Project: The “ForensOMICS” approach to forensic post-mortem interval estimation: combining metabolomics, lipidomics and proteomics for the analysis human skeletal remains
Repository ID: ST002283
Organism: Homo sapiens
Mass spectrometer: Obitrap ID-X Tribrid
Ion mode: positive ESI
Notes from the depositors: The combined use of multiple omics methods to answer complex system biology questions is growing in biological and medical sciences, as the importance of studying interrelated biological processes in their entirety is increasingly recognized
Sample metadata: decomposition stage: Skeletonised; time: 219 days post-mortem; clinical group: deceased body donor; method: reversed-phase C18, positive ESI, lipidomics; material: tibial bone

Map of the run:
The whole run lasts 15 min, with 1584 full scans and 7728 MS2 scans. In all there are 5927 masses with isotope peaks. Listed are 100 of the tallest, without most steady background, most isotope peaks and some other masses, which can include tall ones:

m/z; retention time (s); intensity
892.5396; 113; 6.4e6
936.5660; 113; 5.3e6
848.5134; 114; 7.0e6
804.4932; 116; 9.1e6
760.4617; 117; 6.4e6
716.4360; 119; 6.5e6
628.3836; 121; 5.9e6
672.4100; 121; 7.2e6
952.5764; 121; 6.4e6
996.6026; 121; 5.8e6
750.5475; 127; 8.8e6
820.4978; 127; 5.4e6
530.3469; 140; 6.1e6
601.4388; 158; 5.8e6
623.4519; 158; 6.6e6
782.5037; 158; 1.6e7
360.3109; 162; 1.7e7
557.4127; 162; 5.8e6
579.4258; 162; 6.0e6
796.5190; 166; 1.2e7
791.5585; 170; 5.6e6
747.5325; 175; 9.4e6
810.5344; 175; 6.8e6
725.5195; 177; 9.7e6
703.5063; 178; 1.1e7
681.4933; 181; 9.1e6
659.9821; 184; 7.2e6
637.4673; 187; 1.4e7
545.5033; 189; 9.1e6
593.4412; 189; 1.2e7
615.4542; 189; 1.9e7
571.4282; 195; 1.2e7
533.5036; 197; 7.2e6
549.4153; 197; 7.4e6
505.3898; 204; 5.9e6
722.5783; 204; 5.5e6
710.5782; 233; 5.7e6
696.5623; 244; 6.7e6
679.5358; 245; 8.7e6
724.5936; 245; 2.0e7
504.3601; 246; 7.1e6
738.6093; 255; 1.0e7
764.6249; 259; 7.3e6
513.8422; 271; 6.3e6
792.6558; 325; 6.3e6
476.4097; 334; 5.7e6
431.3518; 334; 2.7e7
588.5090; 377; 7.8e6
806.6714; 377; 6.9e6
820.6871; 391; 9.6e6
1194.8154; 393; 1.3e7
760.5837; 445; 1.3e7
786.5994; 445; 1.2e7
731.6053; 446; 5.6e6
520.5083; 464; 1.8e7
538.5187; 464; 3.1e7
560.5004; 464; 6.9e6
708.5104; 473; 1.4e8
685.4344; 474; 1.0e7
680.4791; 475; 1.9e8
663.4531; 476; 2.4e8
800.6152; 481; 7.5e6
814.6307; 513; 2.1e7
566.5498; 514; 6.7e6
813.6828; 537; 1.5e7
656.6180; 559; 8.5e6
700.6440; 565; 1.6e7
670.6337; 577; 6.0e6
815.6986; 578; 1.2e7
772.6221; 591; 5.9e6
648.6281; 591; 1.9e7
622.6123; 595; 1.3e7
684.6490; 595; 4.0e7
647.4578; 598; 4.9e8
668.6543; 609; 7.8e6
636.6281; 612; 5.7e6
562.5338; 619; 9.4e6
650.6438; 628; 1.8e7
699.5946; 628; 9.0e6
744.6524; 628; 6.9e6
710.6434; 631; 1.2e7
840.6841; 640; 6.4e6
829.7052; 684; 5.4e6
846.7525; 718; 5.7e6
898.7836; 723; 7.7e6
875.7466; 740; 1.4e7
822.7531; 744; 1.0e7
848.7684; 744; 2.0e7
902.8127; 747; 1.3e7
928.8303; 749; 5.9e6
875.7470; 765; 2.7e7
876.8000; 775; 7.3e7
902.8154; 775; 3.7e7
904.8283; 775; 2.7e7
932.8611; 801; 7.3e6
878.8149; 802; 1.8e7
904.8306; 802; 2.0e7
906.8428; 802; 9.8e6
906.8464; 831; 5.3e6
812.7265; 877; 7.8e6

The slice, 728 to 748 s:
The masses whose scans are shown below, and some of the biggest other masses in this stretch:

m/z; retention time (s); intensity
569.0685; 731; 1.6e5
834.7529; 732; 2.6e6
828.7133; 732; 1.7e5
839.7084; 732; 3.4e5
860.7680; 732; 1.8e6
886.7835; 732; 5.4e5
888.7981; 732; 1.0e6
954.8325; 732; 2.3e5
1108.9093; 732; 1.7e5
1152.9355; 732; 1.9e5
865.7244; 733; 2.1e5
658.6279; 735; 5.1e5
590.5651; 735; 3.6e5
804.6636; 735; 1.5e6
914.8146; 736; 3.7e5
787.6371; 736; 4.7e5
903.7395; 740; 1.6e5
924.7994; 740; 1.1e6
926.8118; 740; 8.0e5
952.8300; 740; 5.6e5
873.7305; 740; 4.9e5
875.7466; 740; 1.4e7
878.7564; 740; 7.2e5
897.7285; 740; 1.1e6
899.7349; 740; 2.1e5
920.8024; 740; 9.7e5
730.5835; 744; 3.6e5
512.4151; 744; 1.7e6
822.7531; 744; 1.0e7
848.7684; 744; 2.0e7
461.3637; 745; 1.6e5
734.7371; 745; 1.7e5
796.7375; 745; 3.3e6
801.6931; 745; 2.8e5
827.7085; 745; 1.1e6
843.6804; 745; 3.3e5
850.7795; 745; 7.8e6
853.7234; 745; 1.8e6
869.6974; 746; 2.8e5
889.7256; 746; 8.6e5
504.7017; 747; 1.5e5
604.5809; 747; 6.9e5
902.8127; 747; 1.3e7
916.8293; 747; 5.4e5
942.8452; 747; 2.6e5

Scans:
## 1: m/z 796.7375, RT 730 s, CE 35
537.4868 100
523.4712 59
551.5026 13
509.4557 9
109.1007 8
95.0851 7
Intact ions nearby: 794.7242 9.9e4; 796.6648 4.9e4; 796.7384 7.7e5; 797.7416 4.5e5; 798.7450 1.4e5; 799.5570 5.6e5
triacylglycerol; TG 46:0; C49H94O6; [M+NH4]+.
Annotated peaks: 95.0851 C7H11+; 109.1007 C8H13+; 509.4557 C32H61O4+; 523.4712 C33H63O4+; 537.4868 C34H65O4+; 551.5026 C35H67O4+

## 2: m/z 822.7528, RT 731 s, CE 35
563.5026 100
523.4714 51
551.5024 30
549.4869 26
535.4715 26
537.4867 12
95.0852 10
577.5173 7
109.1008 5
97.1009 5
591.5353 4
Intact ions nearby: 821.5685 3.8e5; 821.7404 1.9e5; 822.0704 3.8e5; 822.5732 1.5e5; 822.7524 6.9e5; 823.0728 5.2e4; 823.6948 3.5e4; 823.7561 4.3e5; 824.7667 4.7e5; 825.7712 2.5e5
triacylglycerol; TG 48:1; C51H96O6; [M+NH4]+.
Annotated peaks: 95.0852 C7H11+; 97.1009 C7H13+; 109.1008 C8H13+; 523.4714 C33H63O4+; 535.4715 C34H63O4+; 537.4867 C34H65O4+; 549.4869 C35H65O4+; 551.5024 C35H67O4+; 563.5026 C36H67O4+; 577.5173 C37H69O4+; 591.5353 C38H71O4+

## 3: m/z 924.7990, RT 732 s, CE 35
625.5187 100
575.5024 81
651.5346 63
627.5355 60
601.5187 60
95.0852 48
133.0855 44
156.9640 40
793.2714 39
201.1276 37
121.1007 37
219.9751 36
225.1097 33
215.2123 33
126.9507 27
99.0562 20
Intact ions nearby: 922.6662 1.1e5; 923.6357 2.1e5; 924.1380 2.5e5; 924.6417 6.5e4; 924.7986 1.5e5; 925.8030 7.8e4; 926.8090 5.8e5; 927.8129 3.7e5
Ion C59H106NO6+, likely [M+NH4]+ of C59H102O6; structure open. Confidence 1.00. Class: Glycerolipids.
Annotated peaks: 95.0852 C7H11+; 121.1007 C9H13+; 201.1276 C14H17O+; 575.5024 C37H67O4+; 601.5187 C39H69O4+; 625.5187 C41H69O4+; 651.5346 C43H71O4+

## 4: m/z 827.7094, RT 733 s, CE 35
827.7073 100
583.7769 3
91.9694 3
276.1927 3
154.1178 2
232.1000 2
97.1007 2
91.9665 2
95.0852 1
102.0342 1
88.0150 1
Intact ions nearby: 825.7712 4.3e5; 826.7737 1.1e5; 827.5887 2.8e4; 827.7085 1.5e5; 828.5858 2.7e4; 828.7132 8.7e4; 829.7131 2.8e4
Elutes with scan 2, and the two masses fit one molecule, C51H96O6, as [M+NH4]+ there and [M+Na]+ here. The ion is then C51H96NaO6+.

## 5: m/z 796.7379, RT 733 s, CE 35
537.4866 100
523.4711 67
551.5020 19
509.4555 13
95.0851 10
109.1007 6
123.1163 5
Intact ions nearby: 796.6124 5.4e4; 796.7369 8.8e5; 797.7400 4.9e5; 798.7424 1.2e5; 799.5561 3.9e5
[M+NH4]+ of TG 46:0, C49H94O6 (rule-based lipid annotation). Sum composition; the individual chains are not resolved.
Annotated peaks: 95.0851 C7H11+; 109.1007 C8H13+; 123.1163 C9H15+; 509.4555 C32H61O4+; 523.4711 C33H63O4+; 537.4866 C34H65O4+; 551.5020 C35H67O4+

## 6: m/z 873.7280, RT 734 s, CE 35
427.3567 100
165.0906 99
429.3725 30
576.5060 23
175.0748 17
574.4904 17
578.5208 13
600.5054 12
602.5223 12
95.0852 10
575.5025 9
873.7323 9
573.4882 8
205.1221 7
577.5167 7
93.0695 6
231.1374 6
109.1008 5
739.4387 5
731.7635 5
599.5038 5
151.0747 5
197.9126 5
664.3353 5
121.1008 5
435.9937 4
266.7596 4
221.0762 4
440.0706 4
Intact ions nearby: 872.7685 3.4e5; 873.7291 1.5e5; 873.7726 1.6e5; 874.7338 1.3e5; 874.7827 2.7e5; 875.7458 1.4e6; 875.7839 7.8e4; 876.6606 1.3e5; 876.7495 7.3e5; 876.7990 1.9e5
Ion formula probably C56H98NaO5+. This ion alone may not settle the call. Confidence 0.86. The spectrum may be mixed.
Annotated peaks: 93.0695 C7H9+; 95.0852 C7H11+; 109.1008 C8H13+; 121.1008 C9H13+; 151.0747 C9H11O2+; 165.0906 C10H13O2+; 175.0748 C11H11O2+; 205.1221 C13H17O2+; 231.1374 C15H19O2+; 427.3567 C29H47O2+; 429.3725 C29H49O2+; 573.4882 C37H65O4+; 575.5025 C37H67O4+; 599.5038 C39H67O4+; 873.7323 precursor

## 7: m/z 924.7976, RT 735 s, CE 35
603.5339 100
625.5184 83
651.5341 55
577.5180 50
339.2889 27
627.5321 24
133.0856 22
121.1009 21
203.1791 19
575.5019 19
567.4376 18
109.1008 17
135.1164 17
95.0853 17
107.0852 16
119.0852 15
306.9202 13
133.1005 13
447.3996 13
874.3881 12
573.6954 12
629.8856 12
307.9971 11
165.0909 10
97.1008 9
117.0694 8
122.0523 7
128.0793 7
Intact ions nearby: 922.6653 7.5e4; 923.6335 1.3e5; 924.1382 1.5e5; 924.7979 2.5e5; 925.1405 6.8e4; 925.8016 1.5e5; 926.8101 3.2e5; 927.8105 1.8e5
Level 3: TG 56:6 | C59H102O6 | [M+NH4]+. Sum composition; the individual chains are not resolved.
Annotated peaks: 95.0853 C7H11+; 97.1008 C7H13+; 107.0852 C8H11+; 109.1008 C8H13+; 117.0694 C9H9+; 119.0852 C9H11+; 121.1009 C9H13+; 135.1164 C10H15+; 165.0909 C10H13O2+; 203.1791 C15H23+; 339.2889 C21H39O3+; 567.4376 C37H59O4+; 575.5019 C37H67O4+; 577.5180 C37H69O4+; 603.5339 C39H71O4+; 625.5184 C41H69O4+; 627.5321 C41H71O4+; 651.5341 C43H71O4+

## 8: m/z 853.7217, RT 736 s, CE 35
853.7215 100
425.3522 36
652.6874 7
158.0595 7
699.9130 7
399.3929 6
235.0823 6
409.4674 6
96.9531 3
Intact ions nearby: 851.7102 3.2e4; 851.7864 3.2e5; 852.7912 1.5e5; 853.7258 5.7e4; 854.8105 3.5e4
Ion formula probably C53H98NaO6+. This scan alone may not settle the call.

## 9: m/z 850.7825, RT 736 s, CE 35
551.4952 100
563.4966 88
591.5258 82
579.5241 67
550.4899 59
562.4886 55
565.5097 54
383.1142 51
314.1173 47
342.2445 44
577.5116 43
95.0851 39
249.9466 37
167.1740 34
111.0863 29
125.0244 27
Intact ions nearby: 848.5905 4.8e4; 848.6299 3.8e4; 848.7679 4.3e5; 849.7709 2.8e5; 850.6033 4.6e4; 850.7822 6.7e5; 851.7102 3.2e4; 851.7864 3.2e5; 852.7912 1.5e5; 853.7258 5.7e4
Ion formula C53H104NO6+; adduct and structure open.

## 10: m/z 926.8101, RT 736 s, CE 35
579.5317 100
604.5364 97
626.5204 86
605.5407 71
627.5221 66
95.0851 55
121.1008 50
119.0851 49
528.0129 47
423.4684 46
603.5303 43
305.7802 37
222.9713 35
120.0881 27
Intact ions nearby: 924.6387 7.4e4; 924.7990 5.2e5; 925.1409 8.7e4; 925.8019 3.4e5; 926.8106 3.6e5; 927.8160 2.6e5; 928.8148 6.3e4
Ion formula probably C59H106NO6+. The selected precursor is its M+2 isotope peak.

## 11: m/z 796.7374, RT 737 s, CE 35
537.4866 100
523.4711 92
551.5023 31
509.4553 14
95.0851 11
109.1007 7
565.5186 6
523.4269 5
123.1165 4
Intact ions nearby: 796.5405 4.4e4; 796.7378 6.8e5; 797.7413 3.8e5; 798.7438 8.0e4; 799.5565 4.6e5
triacylglycerol; TG 46:0; C49H94O6; [M+NH4]+. Only the total of carbons and double bonds is known.
Annotated peaks: 95.0851 C7H11+; 109.1007 C8H13+; 123.1165 C9H15+; 509.4553 C32H61O4+; 523.4711 C33H63O4+; 537.4866 C34H65O4+; 551.5023 C35H67O4+; 565.5186 C36H69O4+

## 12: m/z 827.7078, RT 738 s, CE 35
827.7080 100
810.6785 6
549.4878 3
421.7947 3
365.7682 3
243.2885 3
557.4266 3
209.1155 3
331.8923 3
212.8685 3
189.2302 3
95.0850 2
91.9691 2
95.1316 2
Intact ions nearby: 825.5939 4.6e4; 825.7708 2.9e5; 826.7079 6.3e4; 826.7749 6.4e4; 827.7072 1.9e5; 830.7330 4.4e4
Comes out with scan 2, and together they fit one molecule, C51H96O6, as [M+NH4]+ there and [M+Na]+ here. The ion is then C51H96NaO6+.

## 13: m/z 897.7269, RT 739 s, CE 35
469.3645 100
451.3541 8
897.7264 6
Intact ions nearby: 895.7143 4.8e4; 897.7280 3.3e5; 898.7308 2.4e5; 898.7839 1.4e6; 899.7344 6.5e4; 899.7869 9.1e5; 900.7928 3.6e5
Ion formula probably C55H102KO6+. This ion alone may not settle the call. Confidence 0.51.

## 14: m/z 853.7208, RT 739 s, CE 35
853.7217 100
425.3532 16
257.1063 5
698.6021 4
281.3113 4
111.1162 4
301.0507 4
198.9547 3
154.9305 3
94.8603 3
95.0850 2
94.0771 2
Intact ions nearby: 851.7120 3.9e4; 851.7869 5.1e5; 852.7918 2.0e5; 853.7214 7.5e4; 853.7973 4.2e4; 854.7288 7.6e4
Ion formula probably C53H98NaO6+. This scan alone may not settle the call.

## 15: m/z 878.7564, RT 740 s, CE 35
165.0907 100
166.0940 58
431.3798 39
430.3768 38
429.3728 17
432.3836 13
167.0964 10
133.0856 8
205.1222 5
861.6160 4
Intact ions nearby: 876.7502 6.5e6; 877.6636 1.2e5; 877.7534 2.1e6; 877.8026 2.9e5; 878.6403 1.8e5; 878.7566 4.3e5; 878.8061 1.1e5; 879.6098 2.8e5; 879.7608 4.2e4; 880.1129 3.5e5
Small ions: 165.0907 C10H13O2+. Formula: undetermined. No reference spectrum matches.

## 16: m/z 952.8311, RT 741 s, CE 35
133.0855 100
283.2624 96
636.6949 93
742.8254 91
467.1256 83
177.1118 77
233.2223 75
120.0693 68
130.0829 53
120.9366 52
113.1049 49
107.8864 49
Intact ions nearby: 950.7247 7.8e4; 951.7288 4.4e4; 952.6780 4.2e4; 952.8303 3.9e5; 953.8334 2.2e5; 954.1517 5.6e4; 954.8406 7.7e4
Ion formula probably C61H110NO6+.

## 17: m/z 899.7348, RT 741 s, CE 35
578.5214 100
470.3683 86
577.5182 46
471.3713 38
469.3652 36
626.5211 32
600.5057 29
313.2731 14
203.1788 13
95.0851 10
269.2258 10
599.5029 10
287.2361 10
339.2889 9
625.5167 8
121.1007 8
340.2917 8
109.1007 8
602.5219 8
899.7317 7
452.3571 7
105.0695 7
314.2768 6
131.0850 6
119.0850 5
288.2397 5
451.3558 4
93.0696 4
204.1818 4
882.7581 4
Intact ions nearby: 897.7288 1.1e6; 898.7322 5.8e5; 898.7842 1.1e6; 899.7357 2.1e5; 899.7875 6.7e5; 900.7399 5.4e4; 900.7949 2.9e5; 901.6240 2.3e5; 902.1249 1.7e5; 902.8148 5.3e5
Small ions: 131.0850 C10H11+, 121.1007 C9H13+, 119.0850 C9H11+, 109.1007 C8H13+, 105.0695 C8H9+, 95.0851 C7H11+. Formula: undetermined. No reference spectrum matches. The spectrum may be mixed.

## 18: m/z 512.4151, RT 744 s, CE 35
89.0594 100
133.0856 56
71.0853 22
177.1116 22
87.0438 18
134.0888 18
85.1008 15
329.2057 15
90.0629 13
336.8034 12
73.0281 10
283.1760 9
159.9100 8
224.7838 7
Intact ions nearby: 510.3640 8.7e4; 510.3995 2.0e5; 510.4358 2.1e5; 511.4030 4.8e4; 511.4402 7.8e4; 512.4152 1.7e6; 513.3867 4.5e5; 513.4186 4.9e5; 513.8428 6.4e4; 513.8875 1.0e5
[M+NH4]+ of C26H54O8; a weak lead is Dodecylheptaglycol, CCCCCCCCCCCCOCCOCCOCCOCCOCCOCCOCCO or something close to it. Confidence 0.51. Class: Organooxygen compounds.
Annotated peaks: 71.0853 C5H11+; 73.0281 C3H5O2+; 85.1008 C6H13+; 87.0438 C4H7O2+; 89.0594 C4H9O2+; 177.1116 C8H17O4+
Candidates for C26H54O8 [M+NH4]+, with the chance of each: Dodecylheptaglycol, CCCCCCCCCCCCOCCOCCOCCOCCOCCOCCOCCO, p=0.37; none of these, p=0.63

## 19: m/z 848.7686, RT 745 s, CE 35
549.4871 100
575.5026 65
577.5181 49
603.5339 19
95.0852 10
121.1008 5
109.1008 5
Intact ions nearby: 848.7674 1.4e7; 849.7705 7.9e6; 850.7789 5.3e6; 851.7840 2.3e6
Comes out with scan 8, and the two masses fit one molecule, C53H98O6, as [M+Na]+ there and [M+NH4]+ here. triacylglycerol; TG 50:2; C53H98O6; [M+NH4]+.
Annotated peaks: 95.0852 C7H11+; 109.1008 C8H13+; 121.1008 C9H13+; 549.4871 C35H65O4+; 575.5026 C37H67O4+; 577.5181 C37H69O4+; 603.5339 C39H71O4+

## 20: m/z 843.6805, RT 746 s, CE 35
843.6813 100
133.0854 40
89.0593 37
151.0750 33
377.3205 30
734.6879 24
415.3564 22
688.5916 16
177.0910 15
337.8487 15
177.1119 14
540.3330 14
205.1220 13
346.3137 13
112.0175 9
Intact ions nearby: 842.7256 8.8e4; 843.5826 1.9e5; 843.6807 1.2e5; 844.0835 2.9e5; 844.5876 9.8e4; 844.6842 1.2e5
This mass peaks at the same time as that of scan 2, and the two masses fit one molecule, C51H96O6, as [M+NH4]+ there and [M+K]+ here. The ion is then C51H96KO6+.
Annotated peaks: 151.0750 C9H11O2+; 177.0910 C11H13O2+; 205.1220 C13H17O2+; 377.3205 C28H41+; 415.3564 C28H47O2+; 843.6813 precursor

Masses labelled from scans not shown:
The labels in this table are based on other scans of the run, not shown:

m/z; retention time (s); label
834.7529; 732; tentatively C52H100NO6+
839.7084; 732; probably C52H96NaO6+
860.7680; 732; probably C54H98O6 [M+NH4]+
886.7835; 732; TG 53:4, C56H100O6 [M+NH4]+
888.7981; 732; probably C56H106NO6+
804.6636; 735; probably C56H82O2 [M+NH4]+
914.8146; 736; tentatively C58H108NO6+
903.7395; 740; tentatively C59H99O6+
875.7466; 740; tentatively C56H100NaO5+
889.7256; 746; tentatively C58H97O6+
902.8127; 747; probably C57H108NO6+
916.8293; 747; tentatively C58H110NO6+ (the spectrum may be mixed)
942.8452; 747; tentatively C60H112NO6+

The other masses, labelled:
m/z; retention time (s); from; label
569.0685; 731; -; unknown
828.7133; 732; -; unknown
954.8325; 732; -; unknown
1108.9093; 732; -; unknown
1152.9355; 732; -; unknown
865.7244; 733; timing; probably [M+Na]+ of the molecule that gives 860.7680 (C54H98O6)
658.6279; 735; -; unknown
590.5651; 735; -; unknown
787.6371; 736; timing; probably [M+H]+ of the molecule that gives 804.6636 (C56H82O2)
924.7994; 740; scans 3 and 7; TG 56:6, C59H102O6 [M+NH4]+
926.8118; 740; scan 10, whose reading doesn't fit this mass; unknown
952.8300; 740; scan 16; tentatively C61H110NO6+
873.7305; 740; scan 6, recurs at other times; tentatively C56H98NaO5+ (the spectrum may be mixed) (perhaps background, or a peak's tail)
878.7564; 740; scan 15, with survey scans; probably an isotope peak of 875.7466
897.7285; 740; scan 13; tentatively C55H102KO6+
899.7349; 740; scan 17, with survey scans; probably an isotope peak of 897.7285
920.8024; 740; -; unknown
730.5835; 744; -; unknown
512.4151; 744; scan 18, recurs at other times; tentatively Dodecylheptaglycol or an isomer, C26H54O8 [M+NH4]+, usually a lab contaminant (perhaps background, or a peak's tail)
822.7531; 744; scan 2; TG 48:1, C51H96O6 [M+NH4]+
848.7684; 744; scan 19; TG 50:2, C53H98O6 [M+NH4]+
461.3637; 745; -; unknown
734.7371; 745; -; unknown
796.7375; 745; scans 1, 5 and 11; TG 46:0, C49H94O6 [M+NH4]+
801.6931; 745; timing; probably [M+Na]+ of the molecule that gives 796.7375 (TG 46:0)
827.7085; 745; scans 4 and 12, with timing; probably [M+Na]+ of the molecule that gives 822.7531 (TG 48:1)
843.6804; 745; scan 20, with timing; probably [M+K]+ of the molecule that gives 822.7531 (TG 48:1)
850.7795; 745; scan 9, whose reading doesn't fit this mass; unknown
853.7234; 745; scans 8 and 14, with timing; probably [M+Na]+ of the molecule that gives 848.7684 (TG 50:2)
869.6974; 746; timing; probably [M+K]+ of the molecule that gives 848.7684 (TG 50:2)
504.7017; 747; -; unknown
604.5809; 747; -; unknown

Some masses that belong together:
- At 732 s, 2 masses probably come from one molecule, C54H98O6: 860.7680 [M+NH4]+ and 865.7244 [M+Na]+.
- At 735 s, 2 masses probably come from one molecule, C56H82O2: 804.6636 [M+NH4]+ and 787.6371 [M+H]+.
- At 744 s, 3 masses probably come from one molecule, TG 50:2 (C53H98O6): 848.7684 [M+NH4]+, 853.7234 [M+Na]+ and 869.6974 [M+K]+.
- At 744 s, 3 masses probably come from one molecule, TG 48:1 (C51H96O6): 822.7531 [M+NH4]+, 827.7085 [M+Na]+ and 843.6804 [M+K]+.
- At 745 s, 2 masses probably come from one molecule, TG 46:0 (C49H94O6): 796.7375 [M+NH4]+ and 801.6931 [M+Na]+.